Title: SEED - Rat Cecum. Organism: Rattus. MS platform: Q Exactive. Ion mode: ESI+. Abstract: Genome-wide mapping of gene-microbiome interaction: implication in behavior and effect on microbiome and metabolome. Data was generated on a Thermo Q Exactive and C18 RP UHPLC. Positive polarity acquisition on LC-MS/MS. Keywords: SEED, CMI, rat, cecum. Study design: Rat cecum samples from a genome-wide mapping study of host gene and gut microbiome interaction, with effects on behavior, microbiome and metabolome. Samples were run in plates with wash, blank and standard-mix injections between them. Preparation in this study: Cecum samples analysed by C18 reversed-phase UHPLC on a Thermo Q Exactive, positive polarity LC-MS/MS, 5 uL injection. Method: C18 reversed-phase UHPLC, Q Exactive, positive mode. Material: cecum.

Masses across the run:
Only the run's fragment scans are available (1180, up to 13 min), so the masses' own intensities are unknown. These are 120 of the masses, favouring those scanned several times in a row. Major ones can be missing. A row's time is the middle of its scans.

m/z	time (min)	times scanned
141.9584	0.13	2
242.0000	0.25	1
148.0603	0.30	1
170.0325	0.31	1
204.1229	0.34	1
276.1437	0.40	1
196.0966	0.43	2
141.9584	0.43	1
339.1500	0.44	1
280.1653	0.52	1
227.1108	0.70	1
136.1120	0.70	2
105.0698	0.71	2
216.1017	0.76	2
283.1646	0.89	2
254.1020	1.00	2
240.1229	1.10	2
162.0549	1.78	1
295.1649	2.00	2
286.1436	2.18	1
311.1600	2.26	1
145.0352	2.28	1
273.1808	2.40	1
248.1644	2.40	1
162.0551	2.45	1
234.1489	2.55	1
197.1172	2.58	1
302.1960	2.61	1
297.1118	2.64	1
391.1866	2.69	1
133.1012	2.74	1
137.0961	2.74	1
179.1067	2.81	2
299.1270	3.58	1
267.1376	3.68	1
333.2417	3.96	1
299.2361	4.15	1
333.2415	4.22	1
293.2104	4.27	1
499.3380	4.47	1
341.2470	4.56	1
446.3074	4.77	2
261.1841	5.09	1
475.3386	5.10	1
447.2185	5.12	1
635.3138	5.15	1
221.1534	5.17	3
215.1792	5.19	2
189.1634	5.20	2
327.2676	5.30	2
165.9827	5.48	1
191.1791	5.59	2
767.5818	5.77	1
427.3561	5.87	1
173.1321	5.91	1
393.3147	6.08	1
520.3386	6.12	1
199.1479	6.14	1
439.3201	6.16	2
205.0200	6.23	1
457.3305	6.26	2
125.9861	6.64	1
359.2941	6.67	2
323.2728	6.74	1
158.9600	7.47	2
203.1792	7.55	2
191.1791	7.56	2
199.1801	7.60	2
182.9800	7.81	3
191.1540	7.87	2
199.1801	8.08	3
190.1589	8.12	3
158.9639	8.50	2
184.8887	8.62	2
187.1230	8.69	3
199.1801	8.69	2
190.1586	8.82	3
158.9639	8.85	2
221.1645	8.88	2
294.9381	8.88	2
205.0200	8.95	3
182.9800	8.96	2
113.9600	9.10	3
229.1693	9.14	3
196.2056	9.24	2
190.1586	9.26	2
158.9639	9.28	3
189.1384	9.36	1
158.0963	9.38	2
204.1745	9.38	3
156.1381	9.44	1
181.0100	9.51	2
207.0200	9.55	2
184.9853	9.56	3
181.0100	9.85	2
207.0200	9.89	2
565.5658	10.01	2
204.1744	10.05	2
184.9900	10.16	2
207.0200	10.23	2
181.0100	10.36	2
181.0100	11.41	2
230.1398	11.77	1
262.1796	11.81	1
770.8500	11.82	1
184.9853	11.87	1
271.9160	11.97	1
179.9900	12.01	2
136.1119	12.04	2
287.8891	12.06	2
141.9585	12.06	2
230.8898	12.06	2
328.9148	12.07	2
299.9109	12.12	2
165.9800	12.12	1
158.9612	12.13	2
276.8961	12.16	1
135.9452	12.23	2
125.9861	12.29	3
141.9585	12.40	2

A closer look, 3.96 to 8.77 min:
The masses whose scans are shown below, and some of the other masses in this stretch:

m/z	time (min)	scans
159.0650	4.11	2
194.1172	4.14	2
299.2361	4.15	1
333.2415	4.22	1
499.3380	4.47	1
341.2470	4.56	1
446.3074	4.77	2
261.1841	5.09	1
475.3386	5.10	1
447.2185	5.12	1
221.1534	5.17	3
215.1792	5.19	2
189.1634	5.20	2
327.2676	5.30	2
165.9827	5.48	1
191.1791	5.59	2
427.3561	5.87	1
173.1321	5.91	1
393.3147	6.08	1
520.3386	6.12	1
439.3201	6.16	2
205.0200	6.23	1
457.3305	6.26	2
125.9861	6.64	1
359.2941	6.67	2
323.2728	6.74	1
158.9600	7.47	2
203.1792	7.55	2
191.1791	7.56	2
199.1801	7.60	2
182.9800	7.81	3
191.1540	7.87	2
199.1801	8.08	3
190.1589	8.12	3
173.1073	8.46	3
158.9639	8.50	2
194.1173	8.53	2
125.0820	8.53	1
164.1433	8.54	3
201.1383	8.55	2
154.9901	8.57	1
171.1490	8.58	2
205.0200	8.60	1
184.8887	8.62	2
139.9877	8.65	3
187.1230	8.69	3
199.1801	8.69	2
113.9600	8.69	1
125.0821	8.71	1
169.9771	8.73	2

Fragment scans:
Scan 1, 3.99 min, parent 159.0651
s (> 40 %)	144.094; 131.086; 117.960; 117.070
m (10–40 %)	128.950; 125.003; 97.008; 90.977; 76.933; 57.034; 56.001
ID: Best ion formula, uncertain: C7H11O4+. A better scan would help confirm this.

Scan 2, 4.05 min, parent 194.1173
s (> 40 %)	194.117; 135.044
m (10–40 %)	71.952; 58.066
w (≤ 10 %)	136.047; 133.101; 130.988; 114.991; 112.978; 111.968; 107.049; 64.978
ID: Likely formula C11H16NO2 ([M]+, ion C11H16NO2+).
Chance of each structure for C11H16NO2 [M]+: (4-carboxyphenyl)methyl-trimethylazanium, C[N+](C)(C)Cc1ccc(C(=O)O)cc1: 0.48; (3-carboxyphenyl)methyl-trimethylazanium, C[N+](C)(C)Cc1cccc(C(=O)O)c1: 0.03; not listed: 0.49
Annotated peaks: 194.117: C11H16NO2+ (precursor); 135.044: C8H7O2+ loss of C3H9N; 58.066: C3H8N+

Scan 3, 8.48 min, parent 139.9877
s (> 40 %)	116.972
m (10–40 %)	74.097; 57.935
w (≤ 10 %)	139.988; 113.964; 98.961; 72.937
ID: Reads as inorganic or metal-containing ion. A better scan would help confirm this.

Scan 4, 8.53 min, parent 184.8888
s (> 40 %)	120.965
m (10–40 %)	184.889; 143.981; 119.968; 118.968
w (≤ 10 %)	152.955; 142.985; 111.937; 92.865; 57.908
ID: Reads as inorganic or metal-containing ion.

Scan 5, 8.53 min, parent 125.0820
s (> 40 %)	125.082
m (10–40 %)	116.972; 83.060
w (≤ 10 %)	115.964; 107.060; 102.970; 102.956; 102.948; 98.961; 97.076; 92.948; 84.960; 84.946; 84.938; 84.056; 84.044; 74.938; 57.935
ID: Low-mass fragments fit 97.076 C5H9N2+, 84.056 C3H6N3+, 84.044 C4H6NO+, 83.060 C4H7N2+. Commonly read as 84.044 (glutamate or glutamine fragment), though other structures fit.

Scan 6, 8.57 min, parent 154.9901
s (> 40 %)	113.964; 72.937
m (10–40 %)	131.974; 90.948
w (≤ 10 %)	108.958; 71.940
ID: Reads as inorganic or metal-containing ion.

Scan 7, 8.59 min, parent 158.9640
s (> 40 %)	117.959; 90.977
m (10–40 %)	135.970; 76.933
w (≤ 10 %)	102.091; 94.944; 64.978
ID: Reads as salt cluster ion.

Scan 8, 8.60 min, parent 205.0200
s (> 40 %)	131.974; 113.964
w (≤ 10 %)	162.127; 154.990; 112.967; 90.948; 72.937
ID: Reads as inorganic or metal-containing ion.

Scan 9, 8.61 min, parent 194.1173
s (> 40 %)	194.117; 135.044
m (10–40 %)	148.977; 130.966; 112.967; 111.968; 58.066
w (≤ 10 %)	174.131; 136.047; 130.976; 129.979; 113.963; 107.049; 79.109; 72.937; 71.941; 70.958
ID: Likely formula C11H16NO2 ([M]+, ion C11H16NO2+).
Chance of each structure for C11H16NO2 [M]+: (4-carboxyphenyl)methyl-trimethylazanium, C[N+](C)(C)Cc1ccc(C(=O)O)cc1: 0.53; not listed: 0.47
Annotated peaks: 194.117: C11H16NO2+ (precursor); 135.044: C8H7O2+ loss of C3H9N; 58.066: C3H8N+

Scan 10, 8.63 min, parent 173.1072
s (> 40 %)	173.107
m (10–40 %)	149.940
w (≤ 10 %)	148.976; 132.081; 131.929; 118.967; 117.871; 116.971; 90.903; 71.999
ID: Reads as inorganic or metal-containing ion.

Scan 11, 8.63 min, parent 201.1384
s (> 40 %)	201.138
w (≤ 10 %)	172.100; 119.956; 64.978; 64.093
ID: Best ion formula, uncertain: C13H17N2+. A better scan would help confirm this.

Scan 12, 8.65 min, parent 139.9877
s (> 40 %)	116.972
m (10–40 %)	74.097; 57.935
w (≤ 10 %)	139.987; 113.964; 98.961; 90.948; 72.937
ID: Reads as inorganic or metal-containing ion. A better scan would help confirm this.

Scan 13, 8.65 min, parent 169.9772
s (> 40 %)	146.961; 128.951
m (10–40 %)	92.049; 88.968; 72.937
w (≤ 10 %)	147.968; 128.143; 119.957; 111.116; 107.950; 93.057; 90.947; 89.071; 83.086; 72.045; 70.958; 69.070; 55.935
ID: Reads as inorganic or metal-containing ion.

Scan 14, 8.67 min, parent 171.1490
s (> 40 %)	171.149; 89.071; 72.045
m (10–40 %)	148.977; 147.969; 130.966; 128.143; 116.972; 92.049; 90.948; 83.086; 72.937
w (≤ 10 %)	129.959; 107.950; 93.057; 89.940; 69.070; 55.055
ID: [M+H]+ of C9H18N2O; best candidate, uncertain: 3-Cyclohexyl-1,1-dimethylurea, CN(C)C(=O)NC1CCCCC1.
Chance of each structure for C9H18N2O [M+H]+: 3-Cyclohexyl-1,1-dimethylurea, CN(C)C(=O)NC1CCCCC1: 0.58; not listed: 0.42
Annotated peaks: 171.149: C9H19N2O+ (precursor); 128.143: C8H18N+ loss of HNCO; 92.049: C6H6N+; 89.071: C3H9N2O+ loss of C6H10; 83.086: C6H11+ loss of C3H8N2O; 72.045: C3H6NO+ loss of C6H13N; 69.070: C5H9+; 55.055: C4H7+

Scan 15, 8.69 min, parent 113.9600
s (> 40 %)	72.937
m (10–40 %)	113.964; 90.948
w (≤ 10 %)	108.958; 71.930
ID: Reads as inorganic or metal-containing ion.

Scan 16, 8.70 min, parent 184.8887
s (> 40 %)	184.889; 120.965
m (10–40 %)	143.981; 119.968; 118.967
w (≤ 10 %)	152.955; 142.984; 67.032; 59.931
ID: Reads as inorganic or metal-containing ion.

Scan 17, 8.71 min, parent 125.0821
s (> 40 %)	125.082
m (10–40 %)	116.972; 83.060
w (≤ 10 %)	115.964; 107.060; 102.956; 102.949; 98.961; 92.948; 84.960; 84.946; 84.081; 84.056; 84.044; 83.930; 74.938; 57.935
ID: Low-mass fragments fit 84.081 C5H10N+, 84.056 C3H6N3+, 84.044 C4H6NO+, 83.060 C4H7N2+. Commonly read as 84.044 (glutamate or glutamine fragment), though other structures fit.

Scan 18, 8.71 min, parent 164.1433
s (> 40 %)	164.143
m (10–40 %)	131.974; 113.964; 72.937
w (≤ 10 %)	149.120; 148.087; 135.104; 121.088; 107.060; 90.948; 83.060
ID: Reads as inorganic or metal-containing ion.

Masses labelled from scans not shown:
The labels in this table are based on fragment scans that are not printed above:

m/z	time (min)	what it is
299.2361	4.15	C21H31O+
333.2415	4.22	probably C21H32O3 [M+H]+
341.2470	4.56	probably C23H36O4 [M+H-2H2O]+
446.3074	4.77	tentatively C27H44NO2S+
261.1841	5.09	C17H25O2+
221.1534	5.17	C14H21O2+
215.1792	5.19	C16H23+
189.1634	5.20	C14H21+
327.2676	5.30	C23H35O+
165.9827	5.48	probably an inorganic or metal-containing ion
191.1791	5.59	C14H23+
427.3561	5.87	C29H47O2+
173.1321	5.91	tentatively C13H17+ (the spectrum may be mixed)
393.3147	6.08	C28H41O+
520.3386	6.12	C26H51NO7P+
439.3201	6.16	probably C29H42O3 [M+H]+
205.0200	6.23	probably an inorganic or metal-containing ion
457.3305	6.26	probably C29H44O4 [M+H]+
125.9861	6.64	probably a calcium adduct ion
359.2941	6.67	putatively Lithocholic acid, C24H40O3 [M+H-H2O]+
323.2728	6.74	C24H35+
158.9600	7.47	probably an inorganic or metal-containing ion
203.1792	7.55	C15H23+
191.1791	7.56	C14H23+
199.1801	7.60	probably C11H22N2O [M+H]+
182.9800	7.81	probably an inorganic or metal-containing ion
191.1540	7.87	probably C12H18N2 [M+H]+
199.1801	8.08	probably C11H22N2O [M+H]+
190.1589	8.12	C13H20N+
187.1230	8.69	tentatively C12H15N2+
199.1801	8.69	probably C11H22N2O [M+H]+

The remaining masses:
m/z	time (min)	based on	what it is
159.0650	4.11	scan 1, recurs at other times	tentatively C7H11O4+ (perhaps background, or a peak's tail)
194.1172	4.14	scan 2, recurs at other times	probably C11H16NO2 [M]+ (perhaps background, or a peak's tail)
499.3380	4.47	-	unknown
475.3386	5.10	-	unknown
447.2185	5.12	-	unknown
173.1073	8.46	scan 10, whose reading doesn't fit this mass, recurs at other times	unknown (perhaps background, or a peak's tail)
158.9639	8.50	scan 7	probably a salt cluster ion
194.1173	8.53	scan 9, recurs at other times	probably C11H16NO2 [M]+ (perhaps background, or a peak's tail)
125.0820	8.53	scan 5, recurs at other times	unknown (perhaps background, or a peak's tail)
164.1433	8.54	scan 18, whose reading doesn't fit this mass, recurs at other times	unknown (perhaps background, or a peak's tail)
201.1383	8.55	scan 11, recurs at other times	tentatively C13H17N2+ (perhaps background, or a peak's tail)
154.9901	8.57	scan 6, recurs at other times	probably an inorganic or metal-containing ion (perhaps background, or a peak's tail)
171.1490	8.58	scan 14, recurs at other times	tentatively 3-Cyclohexyl-1,1-dimethylurea, C9H18N2O [M+H]+ (perhaps background, or a peak's tail)
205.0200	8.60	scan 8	probably an inorganic or metal-containing ion
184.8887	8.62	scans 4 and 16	probably an inorganic or metal-containing ion
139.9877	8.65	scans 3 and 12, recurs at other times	probably an inorganic or metal-containing ion (perhaps background, or a peak's tail)
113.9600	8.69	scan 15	probably an inorganic or metal-containing ion
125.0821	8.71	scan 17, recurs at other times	unknown (perhaps background, or a peak's tail)
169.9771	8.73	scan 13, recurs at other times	probably an inorganic or metal-containing ion (perhaps background, or a peak's tail)